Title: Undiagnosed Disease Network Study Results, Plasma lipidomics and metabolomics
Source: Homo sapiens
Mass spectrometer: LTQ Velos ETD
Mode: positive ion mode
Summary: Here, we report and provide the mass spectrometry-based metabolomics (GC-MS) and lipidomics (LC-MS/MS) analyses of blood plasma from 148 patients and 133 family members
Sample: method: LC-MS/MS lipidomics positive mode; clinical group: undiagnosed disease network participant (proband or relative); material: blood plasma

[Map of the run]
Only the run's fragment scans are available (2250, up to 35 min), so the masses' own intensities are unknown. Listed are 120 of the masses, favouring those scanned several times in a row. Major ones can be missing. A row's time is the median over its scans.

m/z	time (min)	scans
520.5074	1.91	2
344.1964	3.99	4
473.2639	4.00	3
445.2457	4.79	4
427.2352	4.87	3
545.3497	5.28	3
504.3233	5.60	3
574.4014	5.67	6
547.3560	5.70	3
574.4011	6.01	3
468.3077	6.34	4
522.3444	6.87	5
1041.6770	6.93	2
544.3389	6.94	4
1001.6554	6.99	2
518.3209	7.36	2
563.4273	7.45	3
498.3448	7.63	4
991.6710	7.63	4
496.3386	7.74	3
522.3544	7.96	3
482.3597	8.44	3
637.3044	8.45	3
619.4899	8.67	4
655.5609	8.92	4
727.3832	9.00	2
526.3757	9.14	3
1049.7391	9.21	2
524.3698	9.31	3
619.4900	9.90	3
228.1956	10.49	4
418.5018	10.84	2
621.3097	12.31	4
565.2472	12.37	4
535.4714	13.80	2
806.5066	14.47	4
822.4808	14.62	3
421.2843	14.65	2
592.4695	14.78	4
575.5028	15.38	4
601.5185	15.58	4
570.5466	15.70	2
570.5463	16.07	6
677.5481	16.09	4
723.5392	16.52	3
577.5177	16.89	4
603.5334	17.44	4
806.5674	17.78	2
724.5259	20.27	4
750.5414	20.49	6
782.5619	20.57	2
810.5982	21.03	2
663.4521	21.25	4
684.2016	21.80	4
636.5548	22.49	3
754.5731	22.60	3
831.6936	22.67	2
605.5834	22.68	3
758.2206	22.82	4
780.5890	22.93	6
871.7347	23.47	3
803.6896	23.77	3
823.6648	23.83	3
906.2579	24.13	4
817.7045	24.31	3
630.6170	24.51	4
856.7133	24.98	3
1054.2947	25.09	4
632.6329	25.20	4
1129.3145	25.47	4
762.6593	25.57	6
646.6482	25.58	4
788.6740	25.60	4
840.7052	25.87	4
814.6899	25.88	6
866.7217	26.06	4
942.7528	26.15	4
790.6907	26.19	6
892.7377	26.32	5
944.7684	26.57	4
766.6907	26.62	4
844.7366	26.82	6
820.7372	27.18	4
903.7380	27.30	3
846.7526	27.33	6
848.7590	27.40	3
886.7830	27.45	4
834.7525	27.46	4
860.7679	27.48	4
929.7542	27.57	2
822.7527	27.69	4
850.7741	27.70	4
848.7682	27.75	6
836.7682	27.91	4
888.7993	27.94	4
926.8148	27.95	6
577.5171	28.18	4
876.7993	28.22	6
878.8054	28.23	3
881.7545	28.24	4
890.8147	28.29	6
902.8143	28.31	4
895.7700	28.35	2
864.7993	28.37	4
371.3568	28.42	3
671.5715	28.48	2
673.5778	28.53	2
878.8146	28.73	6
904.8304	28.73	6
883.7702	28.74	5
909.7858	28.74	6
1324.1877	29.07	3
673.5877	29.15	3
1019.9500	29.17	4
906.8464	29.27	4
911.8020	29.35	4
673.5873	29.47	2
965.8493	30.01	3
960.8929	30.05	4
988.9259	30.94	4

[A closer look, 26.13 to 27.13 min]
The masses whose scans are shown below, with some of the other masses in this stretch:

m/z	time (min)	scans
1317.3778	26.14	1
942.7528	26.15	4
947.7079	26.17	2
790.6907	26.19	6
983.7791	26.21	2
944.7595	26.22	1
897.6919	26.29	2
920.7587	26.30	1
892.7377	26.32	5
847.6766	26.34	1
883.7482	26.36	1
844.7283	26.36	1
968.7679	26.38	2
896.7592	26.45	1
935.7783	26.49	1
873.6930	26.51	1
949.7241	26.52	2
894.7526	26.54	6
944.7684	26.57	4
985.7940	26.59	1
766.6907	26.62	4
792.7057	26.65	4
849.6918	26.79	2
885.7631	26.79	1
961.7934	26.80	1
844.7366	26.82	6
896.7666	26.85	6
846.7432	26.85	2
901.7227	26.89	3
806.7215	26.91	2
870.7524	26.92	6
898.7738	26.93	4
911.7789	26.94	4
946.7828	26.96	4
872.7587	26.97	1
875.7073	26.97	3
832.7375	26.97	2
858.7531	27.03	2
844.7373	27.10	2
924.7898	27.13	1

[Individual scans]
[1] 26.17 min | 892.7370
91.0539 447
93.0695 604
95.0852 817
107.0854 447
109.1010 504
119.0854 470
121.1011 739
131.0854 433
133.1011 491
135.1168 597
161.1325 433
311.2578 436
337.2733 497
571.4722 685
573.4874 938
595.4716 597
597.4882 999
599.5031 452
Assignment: triacylglycerol; TG 54:8; C57H94O6; [M+NH4]+.
Peak formulas, by exact mass:
  m/z 91.0539 C7H7+
  m/z 93.0695 C7H9+
  m/z 95.0852 C7H11+
  m/z 107.0854 C8H11+
  m/z 109.1010 C8H13+
  m/z 119.0854 C9H11+
  m/z 121.1011 C9H13+
  m/z 131.0854 C10H11+
  m/z 133.1011 C10H13+
  m/z 135.1168 C10H15+
  m/z 161.1325 C12H17+
  m/z 311.2578 C19H35O3+
  m/z 337.2733 C21H37O3+
  m/z 571.4722 C37H63O4+
  m/z 573.4874 C37H65O4+
  m/z 595.4716 C39H63O4+
  m/z 597.4882 C39H65O4+
  m/z 599.5031 C39H67O4+

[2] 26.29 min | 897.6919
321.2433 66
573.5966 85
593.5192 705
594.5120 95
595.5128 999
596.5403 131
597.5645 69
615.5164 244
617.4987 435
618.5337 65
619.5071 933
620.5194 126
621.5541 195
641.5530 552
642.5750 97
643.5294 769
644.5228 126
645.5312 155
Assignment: Appears at about the same time as scan 1, and together they fit one molecule, C57H94O6, as [M+NH4]+ there and [M+Na]+ here. So this ion is probably C57H94NaO6+.

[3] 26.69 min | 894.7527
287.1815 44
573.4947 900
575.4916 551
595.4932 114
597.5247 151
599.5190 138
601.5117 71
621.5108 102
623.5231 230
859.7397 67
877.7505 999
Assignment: Best ion formula, uncertain: C57H100NO6+. (p = 0.73).
Peak formulas, by exact mass:
  m/z 575.4916 C36H65NO4+•
  m/z 595.4932 C36H67O6+
  m/z 597.5247 C40H69O3+
  m/z 623.5231 C38H71O6+
  m/z 877.7505 C57H99NO5+•

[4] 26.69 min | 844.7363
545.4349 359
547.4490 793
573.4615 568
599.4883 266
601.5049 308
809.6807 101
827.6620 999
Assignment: Ion formula C53H98NO6+; adduct and structure open. Much of the strong signal is not assigned to this ion.

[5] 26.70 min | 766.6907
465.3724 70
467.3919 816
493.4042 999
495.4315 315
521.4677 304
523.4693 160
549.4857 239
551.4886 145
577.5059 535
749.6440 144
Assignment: Ion formula C47H92NO6+; adduct and structure open. Much of the strong signal is not assigned to this ion.

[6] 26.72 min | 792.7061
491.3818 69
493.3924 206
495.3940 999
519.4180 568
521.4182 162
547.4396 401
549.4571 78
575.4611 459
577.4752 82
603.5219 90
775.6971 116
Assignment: Best ion formula, uncertain: C49H94NO6+.

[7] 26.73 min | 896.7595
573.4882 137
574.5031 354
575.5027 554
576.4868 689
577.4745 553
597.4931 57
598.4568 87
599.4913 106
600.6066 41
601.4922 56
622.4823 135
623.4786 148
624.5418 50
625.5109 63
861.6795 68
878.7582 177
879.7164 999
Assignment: Ion formula C57H100NO6+; adduct and structure open. The selected precursor is its M+2 isotope peak.

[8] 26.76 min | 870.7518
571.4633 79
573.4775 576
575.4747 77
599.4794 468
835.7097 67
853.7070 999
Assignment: Best ion formula, uncertain: C55H100NO6+.

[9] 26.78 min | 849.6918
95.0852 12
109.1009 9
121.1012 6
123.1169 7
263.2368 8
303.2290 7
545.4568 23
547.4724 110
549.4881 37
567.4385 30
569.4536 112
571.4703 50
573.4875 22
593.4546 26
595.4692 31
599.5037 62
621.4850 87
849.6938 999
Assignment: Best ion formula, uncertain: C53H94NaO6+.
Peak formulas, by exact mass:
  m/z 95.0852 C7H11+
  m/z 109.1009 C8H13+
  m/z 121.1012 C9H13+
  m/z 123.1169 C9H15+
  m/z 263.2368 C18H31O+
  m/z 303.2290 C18H32NaO2+
  m/z 545.4568 C35H61O4+
  m/z 547.4724 C35H63O4+
  m/z 549.4881 C35H65O4+
  m/z 569.4536 C35H62NaO4+
  m/z 573.4875 C37H65O4+
  m/z 593.4546 C37H62NaO4+
  m/z 595.4692 C37H64NaO4+
  m/z 599.5037 C39H67O4+
  m/z 621.4850 C39H66NaO4+
  m/z 849.6938 C53H94NaO6+ precursor

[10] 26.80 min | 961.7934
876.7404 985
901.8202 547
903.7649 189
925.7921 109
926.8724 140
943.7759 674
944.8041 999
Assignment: Best ion formula, uncertain: C61H105N2O6+. This ion alone may not settle the call.

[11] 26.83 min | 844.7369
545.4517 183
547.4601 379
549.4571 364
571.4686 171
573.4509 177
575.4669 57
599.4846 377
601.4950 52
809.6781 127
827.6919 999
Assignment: Ion formula C53H98NO6+; adduct and structure open. A better scan would help confirm this.

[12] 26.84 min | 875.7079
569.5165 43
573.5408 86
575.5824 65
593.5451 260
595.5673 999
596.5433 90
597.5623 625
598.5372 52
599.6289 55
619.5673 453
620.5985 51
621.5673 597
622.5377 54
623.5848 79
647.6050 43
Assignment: Best ion formula, uncertain: C55H96NaO6+.
Peak formulas, by exact mass:
  m/z 573.5408 C42H69+
  m/z 595.5673 C38H75O4+
  m/z 597.5623 C41H73O2+
  m/z 619.5673 C40H75O4+

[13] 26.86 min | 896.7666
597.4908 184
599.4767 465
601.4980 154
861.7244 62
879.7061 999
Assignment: Best ion formula, uncertain: C57H102NO6+. Much of the strong signal is not assigned to this ion.

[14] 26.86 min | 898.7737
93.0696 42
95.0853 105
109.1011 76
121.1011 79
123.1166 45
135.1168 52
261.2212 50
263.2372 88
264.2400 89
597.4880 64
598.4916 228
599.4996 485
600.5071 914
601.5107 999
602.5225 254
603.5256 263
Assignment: Ion formula C57H102NO6+; adduct and structure open. The selected precursor is its M+2 isotope peak.

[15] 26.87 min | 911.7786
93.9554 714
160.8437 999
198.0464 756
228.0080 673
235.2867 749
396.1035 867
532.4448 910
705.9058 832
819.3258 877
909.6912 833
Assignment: Best ion formula, uncertain: C57H103N2O6+. This ion alone may not settle the call.

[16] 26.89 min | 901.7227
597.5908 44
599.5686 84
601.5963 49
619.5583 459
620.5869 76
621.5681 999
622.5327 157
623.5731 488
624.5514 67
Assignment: Ion formula C57H98NaO6+; adduct and structure open. A better scan would help confirm this.

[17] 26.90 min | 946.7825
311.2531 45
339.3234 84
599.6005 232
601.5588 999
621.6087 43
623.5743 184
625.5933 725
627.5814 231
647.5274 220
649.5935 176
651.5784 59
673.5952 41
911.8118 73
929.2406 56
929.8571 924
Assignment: Best ion formula, uncertain: C61H104NO6+. (p = 0.81). Likely class: Glycerolipids.
Peak formulas, by exact mass:
  m/z 599.6005 C41H77NO+•
  m/z 601.5588 C43H71N+•
  m/z 623.5743 C43H75O2+
  m/z 625.5933 C43H77O2+
  m/z 647.5274 C43H69NO3+•
  m/z 649.5935 C45H77O2+

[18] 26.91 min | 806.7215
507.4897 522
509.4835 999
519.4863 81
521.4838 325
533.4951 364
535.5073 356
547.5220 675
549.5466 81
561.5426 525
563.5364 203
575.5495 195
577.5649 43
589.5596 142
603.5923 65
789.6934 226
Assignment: Ion formula C50H96NO6+; adduct and structure open. A better scan would help confirm this.

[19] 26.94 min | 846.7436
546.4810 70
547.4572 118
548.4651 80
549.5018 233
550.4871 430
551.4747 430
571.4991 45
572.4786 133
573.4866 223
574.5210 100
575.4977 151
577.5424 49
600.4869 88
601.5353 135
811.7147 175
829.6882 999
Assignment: Ion formula C53H98NO6+; adduct and structure open. The selected precursor is its M+2 isotope peak.

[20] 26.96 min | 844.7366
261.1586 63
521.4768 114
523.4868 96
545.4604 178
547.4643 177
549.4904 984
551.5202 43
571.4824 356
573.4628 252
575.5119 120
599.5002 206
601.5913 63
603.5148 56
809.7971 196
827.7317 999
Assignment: Ion formula C53H98NO6+; adduct and structure open.

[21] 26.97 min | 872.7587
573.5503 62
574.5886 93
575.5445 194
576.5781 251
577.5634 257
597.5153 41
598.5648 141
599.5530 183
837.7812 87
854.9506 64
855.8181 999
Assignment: Ion formula C55H100NO6+; adduct and structure open. The selected precursor is its M+2 isotope peak.

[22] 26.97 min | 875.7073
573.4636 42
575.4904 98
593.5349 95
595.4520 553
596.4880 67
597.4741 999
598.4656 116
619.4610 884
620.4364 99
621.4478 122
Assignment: Ion formula C55H96NaO6+; adduct and structure open. A better scan would help confirm this.

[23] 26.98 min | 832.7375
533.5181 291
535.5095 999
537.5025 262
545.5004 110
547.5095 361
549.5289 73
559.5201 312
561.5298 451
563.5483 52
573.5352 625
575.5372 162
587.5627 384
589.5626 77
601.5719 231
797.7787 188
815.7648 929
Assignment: Ion formula C52H98NO6+; adduct and structure open. A better scan would help confirm this.

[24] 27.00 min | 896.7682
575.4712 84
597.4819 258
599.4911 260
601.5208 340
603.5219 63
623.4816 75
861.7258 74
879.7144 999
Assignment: Ion formula C57H102NO6+; adduct and structure open. Much of the strong signal is not assigned to this ion.

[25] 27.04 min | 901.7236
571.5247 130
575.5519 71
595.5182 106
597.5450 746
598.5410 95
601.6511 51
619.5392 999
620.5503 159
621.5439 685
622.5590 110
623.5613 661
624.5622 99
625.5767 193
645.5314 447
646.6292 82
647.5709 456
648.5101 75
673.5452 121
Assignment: Ion formula C57H98NaO6+; adduct and structure open. (p = 0.95). Likely class: Glycerolipids. A better scan would help confirm this.
Peak formulas, by exact mass:
  m/z 571.5247 C42H67+
  m/z 597.5450 C37H73O5+
  m/z 623.5613 C39H75O5+
  m/z 625.5767 C39H77O5+
  m/z 647.5709 C43H76NaO2+

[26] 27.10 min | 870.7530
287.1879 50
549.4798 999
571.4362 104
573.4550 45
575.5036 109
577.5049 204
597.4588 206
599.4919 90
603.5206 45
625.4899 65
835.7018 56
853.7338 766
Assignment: Ion formula C55H100NO6+; adduct and structure open.

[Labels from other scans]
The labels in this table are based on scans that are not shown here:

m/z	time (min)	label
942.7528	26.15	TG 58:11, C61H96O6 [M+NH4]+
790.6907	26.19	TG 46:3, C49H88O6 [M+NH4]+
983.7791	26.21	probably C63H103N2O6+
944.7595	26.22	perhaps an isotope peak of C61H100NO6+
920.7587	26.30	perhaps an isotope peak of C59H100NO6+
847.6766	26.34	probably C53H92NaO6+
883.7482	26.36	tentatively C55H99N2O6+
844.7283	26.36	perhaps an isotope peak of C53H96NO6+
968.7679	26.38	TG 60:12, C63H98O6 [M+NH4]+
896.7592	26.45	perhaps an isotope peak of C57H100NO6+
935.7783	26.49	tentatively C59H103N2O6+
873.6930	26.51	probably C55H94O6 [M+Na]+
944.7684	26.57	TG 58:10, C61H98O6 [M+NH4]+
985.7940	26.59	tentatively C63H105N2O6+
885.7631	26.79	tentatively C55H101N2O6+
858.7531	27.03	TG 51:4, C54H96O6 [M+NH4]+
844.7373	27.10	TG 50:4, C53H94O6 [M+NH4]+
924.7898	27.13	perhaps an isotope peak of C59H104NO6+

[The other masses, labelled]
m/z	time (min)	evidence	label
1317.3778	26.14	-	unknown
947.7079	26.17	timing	probably [M+Na]+ of the molecule that gives 942.7528 (TG 58:11)
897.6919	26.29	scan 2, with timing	probably [M+Na]+ of the molecule that gives 892.7377 (TG 54:8)
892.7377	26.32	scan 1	TG 54:8, C57H94O6 [M+NH4]+
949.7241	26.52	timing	probably [M+Na]+ of the molecule that gives 944.7684 (TG 58:10)
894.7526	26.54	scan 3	tentatively C57H100NO6+
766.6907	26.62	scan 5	probably C47H92NO6+ (the spectrum may be mixed)
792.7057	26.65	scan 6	tentatively C49H94NO6+
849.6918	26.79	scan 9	tentatively C53H94NaO6+
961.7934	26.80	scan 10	tentatively C61H105N2O6+
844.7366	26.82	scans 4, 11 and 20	probably C53H98NO6+ (the spectrum may be mixed)
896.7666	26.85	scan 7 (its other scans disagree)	perhaps an isotope peak of C57H100NO6+
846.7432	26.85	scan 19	perhaps an isotope peak of C53H98NO6+
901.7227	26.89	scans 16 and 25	probably C57H98NaO6+
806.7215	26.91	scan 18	probably C50H96NO6+
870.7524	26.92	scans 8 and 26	tentatively C55H100NO6+
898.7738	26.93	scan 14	perhaps an isotope peak of C57H102NO6+
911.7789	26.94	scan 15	tentatively C57H103N2O6+
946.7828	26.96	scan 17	tentatively C61H104NO6+
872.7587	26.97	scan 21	perhaps an isotope peak of C55H100NO6+
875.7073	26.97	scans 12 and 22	tentatively C55H96NaO6+
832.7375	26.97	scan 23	probably C52H98NO6+

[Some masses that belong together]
- At 26.15 min, 2 masses probably come from one molecule, TG 58:11 (C61H96O6): 942.7528 [M+NH4]+ and 947.7079 [M+Na]+.
- At 26.32 min, 2 masses probably come from one molecule, TG 54:8 (C57H94O6): 892.7377 [M+NH4]+ and 897.6919 [M+Na]+.
- At 26.57 min, 2 masses probably come from one molecule, TG 58:10 (C61H98O6): 944.7684 [M+NH4]+ and 949.7241 [M+Na]+.